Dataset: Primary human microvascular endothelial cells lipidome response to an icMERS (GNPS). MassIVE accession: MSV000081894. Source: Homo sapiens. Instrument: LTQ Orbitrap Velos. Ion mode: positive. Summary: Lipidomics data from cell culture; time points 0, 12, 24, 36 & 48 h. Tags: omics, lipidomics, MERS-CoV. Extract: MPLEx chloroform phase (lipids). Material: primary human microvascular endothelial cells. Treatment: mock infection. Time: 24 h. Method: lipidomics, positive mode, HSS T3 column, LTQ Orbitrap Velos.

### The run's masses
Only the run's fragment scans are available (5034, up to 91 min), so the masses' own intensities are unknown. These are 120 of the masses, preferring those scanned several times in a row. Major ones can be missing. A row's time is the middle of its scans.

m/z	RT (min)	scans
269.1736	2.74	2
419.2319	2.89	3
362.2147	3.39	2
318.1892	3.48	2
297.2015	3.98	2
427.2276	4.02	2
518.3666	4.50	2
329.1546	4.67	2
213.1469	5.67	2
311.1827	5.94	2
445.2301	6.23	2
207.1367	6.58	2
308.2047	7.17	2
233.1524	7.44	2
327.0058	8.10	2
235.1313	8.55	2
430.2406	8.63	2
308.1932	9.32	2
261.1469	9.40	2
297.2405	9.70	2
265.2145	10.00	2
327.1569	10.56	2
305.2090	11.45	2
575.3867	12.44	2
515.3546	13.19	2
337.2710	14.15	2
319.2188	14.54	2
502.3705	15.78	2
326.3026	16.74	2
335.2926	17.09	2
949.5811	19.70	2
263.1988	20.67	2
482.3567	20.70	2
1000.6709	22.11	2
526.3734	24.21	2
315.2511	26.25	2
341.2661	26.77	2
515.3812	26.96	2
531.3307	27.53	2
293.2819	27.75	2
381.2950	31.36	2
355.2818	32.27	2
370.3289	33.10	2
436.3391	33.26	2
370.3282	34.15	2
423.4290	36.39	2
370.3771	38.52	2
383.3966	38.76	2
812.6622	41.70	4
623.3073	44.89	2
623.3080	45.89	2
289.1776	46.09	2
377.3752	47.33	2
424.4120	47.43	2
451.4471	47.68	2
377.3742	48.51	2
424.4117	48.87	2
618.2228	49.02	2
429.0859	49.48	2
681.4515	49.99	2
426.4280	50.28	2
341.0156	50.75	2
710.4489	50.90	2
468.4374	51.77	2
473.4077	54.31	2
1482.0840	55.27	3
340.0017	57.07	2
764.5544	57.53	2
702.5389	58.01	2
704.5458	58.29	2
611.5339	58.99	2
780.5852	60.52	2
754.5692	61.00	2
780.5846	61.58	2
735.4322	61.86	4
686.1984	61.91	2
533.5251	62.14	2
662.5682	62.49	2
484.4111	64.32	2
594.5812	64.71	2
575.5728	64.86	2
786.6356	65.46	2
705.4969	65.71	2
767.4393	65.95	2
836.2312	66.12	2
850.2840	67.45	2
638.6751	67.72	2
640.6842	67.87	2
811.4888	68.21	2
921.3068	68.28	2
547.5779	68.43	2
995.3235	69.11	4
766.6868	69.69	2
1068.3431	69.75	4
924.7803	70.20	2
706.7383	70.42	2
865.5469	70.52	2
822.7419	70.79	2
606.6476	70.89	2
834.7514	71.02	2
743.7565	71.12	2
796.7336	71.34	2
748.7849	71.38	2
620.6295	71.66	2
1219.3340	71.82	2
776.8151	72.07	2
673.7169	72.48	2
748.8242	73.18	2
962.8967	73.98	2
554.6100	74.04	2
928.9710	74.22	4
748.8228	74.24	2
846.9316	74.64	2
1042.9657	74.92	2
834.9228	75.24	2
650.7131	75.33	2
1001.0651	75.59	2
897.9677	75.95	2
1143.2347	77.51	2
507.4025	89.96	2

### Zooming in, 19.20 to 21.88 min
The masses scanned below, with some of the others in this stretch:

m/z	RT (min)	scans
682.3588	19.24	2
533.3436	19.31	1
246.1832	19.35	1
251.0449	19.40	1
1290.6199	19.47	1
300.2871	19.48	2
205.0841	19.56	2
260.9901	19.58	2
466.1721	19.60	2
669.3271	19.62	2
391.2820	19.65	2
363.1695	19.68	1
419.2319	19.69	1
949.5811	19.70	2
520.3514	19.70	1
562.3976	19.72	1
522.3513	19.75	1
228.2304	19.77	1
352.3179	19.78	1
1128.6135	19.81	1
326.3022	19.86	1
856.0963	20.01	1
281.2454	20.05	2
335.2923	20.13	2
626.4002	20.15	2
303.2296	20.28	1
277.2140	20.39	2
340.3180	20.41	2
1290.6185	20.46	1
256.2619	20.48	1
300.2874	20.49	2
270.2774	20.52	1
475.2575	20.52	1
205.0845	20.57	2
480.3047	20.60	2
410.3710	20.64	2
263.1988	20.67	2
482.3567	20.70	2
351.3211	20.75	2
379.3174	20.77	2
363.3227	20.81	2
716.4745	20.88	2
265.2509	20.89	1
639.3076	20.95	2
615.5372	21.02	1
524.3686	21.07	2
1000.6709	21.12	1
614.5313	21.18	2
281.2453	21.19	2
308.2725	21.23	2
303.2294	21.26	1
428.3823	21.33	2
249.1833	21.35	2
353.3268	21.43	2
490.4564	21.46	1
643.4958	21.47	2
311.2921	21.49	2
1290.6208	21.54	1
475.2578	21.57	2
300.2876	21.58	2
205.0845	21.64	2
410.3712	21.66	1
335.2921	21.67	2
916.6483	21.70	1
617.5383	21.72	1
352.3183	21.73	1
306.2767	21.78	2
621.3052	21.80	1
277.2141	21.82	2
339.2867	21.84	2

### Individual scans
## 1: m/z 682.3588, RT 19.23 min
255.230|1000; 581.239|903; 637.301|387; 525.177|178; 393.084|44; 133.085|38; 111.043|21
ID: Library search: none. Ranked ion formulas (unconfirmed): C31H56NO15+ 0.82. If C31H56NO15+: peaks explained: 637.301 C29H49O15+, 581.239 C25H41O15+, 255.230 C16H31O2+. Mass differences fit C2H7N to 637.301.

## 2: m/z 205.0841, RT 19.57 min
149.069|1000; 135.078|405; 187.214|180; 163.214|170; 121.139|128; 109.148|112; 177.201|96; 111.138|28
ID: Composition C12H13O3+; not identified further. This scan alone may not settle the call. Much of the strong signal is not assigned to this ion.

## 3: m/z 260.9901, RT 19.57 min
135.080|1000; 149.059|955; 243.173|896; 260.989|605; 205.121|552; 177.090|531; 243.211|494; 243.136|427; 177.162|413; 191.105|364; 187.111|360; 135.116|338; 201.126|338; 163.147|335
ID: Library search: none. No confident formula.

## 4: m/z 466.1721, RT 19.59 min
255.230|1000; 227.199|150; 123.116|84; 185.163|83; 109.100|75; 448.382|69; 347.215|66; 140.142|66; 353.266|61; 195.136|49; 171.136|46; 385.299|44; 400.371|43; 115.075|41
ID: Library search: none. No confident formula. Low-mass fragments fit 140.142 C9H18N+, 123.116 C9H15+, 109.100 C8H13+.

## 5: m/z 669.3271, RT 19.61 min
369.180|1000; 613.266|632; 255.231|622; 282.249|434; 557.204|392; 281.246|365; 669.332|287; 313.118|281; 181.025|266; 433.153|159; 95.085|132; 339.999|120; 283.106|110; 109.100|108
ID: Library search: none. No confident formula. Mass differences fit C4H8 to 613.266. Low-mass fragments fit 109.100 C8H13+, 95.085 C7H11+.

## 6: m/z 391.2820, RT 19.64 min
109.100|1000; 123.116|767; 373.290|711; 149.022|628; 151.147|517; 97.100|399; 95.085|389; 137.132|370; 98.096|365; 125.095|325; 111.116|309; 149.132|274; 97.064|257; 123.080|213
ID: Fragments: 151.147 C11H19+, 149.022 C8H5O3+, 123.116 C9H15+, 109.100 C8H13+. Tentative composition C24H39O4+.

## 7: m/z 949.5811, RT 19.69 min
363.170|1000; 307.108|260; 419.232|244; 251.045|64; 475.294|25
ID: Assigned ions: 419.232 C24H36O4P+, 363.170 C20H28O4P+, 307.108 C16H20O4P+, 251.045 C12H12O4P+. Tentative composition C56H87O8P2+.

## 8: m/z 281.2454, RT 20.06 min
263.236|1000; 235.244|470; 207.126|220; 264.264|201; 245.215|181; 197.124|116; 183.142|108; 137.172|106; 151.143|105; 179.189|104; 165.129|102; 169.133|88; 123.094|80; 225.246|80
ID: C18H33O2+; most likely C18H32O2 as [M+H]+. No structure assigned.

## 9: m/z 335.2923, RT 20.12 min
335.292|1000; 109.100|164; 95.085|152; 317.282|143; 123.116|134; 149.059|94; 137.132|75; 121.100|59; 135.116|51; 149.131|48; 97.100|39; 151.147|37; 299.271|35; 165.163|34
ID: Fragments: 109.100 C8H13+, 95.085 C7H11+. C22H39O2+; most likely C22H38O2 as [M+H]+. No structure assigned. Class: Fatty Acyls.

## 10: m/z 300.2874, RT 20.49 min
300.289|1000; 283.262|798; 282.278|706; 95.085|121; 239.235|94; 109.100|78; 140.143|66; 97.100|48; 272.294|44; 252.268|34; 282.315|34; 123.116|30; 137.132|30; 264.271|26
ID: Assigned ions: 283.262 C18H35O2+, 282.278 C18H36NO+. Tentatively Palmitoylethanolamide, CCCCCCCCCCCCCCCC(=O)NCCO or a related isomer (C18H37NO2, [M+H]+). Class: Organonitrogen compounds.

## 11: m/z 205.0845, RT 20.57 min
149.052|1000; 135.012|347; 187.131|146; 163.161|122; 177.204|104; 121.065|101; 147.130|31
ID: Tentative composition C12H13O3+. This scan alone may not settle the call. Much of the strong signal is not assigned to this ion.

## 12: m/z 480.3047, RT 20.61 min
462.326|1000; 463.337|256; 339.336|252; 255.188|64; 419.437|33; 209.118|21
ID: Composition C23H47NO7P+; not identified further. This scan alone may not settle the call. Much of the strong signal is not assigned to this ion.

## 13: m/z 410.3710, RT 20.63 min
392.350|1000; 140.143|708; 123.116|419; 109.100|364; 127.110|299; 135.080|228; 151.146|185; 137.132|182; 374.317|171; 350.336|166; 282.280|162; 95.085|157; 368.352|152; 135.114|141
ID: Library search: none. No confident formula. Low-mass fragments fit 140.143 C9H18N+, 135.080 C9H11O+, 123.116 C9H15+, 109.100 C8H13+, 95.085 C7H11+.

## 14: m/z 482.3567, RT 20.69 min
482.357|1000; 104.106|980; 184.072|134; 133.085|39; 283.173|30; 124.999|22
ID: Peaks explained: 184.072 C5H15NO4P+, 104.106 C5H14NO+. A weak lead: LPC O-16:0, C24H52NO6P, [M+H]+.

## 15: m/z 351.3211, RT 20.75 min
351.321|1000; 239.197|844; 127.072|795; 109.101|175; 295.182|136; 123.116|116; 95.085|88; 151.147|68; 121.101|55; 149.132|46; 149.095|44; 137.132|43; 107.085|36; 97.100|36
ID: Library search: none. No confident formula. Low-mass fragments fit 151.147 C11H19+, 123.116 C9H15+, 121.101 C9H13+, 109.101 C8H13+, 95.085 C7H11+.

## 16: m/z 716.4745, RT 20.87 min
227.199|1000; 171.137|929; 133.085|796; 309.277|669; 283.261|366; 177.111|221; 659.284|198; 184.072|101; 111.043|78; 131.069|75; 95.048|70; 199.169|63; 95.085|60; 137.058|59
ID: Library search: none. Ranked ion formulas (unconfirmed): C34H70NO14+ 0.44. Low-mass fragments fit 171.137 C10H19O2+, 133.085 C6H13O3+, 111.043 C6H7O2+, 95.085 C7H11+, 95.048 C6H7O+.

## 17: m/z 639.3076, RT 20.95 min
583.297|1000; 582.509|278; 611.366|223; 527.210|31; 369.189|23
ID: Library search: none. Ranked ion formulas (unconfirmed): C31H47N2O12+ 0.10.

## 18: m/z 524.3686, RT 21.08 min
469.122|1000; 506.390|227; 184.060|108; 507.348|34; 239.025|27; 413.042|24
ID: Tentative composition C26H55NO7P+. This scan alone may not settle the call. Much of the strong signal is not assigned to this ion.

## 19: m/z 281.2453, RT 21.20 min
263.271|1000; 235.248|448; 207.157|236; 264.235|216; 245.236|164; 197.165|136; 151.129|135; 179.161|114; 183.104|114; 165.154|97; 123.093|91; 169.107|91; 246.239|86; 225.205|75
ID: Composition C18H33O2+; not identified further. This scan alone may not settle the call. Much of the strong signal is not assigned to this ion.

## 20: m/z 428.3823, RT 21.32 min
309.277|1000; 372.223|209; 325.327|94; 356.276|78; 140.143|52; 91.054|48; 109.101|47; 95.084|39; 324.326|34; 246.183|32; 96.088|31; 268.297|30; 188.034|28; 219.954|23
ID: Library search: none. Ranked ion formulas (unconfirmed): C24H50N3O3+ 0.24. Low-mass fragments fit 140.143 C9H18N+.

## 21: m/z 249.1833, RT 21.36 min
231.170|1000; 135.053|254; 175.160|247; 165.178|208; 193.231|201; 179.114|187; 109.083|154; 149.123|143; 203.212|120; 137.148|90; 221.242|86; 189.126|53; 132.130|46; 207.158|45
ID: Tentative composition C16H25O2+. This scan alone may not settle the call. Much of the strong signal is not assigned to this ion.

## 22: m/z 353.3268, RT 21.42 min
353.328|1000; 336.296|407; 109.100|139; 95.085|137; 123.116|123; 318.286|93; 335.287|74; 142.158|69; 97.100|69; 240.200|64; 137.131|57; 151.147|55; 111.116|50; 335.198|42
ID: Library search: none. No confident formula. Low-mass fragments fit 142.158 C9H20N+, 123.116 C9H15+, 109.100 C8H13+, 97.100 C7H13+, 95.085 C7H11+.

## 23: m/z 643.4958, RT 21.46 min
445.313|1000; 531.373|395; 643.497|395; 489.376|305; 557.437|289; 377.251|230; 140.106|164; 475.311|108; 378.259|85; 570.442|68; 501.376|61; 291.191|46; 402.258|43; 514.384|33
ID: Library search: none. Ranked ion formulas (unconfirmed): C34H67N4O7+ 0.32. Low-mass fragments fit 140.106 C8H14NO+.

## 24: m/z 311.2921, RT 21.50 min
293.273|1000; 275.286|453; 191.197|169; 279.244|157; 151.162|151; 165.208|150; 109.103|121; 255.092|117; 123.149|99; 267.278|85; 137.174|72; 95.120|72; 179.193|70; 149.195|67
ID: Tentative composition C20H39O2+. Much of the strong signal is not assigned to this ion.

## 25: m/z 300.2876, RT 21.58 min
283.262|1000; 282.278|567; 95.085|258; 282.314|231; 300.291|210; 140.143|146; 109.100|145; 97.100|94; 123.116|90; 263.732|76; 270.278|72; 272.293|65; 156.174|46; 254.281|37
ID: Assigned ions: 283.262 C18H35O2+, 282.278 C18H36NO+, 95.085 C7H11+. Tentatively Palmitoylethanolamide, CCCCCCCCCCCCCCCC(=O)NCCO or a related isomer (C18H37NO2, [M+H]+). Class: Organonitrogen compounds.

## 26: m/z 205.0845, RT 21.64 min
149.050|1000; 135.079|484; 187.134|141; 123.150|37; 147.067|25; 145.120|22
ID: Tentative composition C12H13O3+. This scan alone may not settle the call. Much of the strong signal is not assigned to this ion.

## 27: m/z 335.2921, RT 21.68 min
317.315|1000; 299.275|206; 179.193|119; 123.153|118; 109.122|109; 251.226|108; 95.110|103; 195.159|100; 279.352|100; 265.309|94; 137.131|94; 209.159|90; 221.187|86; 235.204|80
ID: Composition C22H39O2+; not identified further. This scan alone may not settle the call. Much of the strong signal is not assigned to this ion.

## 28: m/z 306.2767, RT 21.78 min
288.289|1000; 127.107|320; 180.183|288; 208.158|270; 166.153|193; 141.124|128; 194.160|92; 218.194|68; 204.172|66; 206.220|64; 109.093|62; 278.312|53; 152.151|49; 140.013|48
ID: Tentative composition C20H36NO+. Much of the strong signal is not assigned to this ion.

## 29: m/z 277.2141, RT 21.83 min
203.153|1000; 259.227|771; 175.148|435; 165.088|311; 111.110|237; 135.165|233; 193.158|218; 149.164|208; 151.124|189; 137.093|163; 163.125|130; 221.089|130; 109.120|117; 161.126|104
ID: Assigned ions: 193.158 C13H21O+, 175.148 C13H19+. Tentative composition C18H29O2+. Much of the strong signal is not assigned to this ion.

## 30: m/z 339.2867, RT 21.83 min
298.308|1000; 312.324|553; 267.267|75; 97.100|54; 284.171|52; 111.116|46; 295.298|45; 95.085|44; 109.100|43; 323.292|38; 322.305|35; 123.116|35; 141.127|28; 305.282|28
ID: Composition C21H39O3+; not identified further. This scan alone may not settle the call. Much of the strong signal is not assigned to this ion.

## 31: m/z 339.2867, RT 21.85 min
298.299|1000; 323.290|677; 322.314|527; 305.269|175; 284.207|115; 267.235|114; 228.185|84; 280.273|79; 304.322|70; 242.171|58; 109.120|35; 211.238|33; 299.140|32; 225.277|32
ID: Composition C21H39O3+; not identified further. This scan alone may not settle the call. Much of the strong signal is not assigned to this ion.

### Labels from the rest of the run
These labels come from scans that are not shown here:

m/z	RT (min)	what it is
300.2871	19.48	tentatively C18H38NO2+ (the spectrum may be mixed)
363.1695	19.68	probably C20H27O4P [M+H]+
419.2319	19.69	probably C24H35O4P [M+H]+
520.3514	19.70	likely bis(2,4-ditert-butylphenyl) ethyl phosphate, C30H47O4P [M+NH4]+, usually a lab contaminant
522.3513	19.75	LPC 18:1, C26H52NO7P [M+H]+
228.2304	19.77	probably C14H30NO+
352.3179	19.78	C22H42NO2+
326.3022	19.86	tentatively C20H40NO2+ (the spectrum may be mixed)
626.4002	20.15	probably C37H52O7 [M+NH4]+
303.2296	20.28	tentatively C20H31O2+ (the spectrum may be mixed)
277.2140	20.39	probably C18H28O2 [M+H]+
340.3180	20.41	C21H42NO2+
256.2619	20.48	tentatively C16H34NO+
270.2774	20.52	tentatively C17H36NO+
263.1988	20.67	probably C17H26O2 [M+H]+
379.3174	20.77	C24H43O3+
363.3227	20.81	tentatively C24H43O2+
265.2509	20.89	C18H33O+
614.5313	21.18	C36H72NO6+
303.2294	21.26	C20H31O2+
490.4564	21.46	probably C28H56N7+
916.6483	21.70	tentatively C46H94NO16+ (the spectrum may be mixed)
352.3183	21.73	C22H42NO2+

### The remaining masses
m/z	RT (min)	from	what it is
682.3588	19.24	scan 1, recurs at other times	not assigned (perhaps background, or a peak's tail)
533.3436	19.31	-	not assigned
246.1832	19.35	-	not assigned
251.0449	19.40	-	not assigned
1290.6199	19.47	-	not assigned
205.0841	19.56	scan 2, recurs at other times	probably C12H13O3+ (the spectrum may be mixed) (perhaps background, or a peak's tail)
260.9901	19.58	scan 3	not assigned
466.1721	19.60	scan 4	not assigned
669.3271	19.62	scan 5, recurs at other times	not assigned (perhaps background, or a peak's tail)
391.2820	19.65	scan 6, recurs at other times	tentatively C24H39O4+ (perhaps background, or a peak's tail)
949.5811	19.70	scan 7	tentatively C56H87O8P2+
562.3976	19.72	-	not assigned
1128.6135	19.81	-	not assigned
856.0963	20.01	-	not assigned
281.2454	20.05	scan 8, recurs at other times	probably C18H32O2 [M+H]+ (perhaps background, or a peak's tail)
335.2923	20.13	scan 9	probably C22H38O2 [M+H]+
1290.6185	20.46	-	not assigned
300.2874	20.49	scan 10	tentatively Palmitoylethanolamide or an isomer, C18H37NO2 [M+H]+
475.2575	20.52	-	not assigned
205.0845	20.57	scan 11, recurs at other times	tentatively C12H13O3+ (the spectrum may be mixed) (perhaps background, or a peak's tail)
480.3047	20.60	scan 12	probably C23H47NO7P+ (the spectrum may be mixed)
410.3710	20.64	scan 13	not assigned
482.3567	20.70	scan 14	tentatively LPC O-16:0, C24H52NO6P [M+H]+
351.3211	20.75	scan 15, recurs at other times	not assigned (perhaps background, or a peak's tail)
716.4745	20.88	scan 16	not assigned
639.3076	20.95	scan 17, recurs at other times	not assigned (perhaps background, or a peak's tail)
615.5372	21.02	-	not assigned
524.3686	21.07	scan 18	tentatively C26H55NO7P+ (the spectrum may be mixed)
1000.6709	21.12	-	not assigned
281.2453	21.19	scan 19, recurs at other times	probably C18H33O2+ (the spectrum may be mixed) (perhaps background, or a peak's tail)
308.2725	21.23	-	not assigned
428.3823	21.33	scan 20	not assigned
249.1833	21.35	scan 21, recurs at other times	tentatively C16H25O2+ (the spectrum may be mixed) (perhaps background, or a peak's tail)
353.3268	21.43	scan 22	not assigned
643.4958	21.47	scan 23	not assigned
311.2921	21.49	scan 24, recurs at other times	tentatively C20H39O2+ (the spectrum may be mixed) (perhaps background, or a peak's tail)
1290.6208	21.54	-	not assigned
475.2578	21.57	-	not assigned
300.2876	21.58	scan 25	tentatively Palmitoylethanolamide or an isomer, C18H37NO2 [M+H]+
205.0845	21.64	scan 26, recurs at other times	tentatively C12H13O3+ (the spectrum may be mixed) (perhaps background, or a peak's tail)
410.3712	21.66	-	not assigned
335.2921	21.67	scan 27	probably C22H39O2+ (the spectrum may be mixed)
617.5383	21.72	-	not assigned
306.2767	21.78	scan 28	tentatively C20H36NO+ (the spectrum may be mixed)
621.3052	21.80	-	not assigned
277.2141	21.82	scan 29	tentatively C18H29O2+ (the spectrum may be mixed)
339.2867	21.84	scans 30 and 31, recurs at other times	probably C21H39O3+ (the spectrum may be mixed) (perhaps background, or a peak's tail)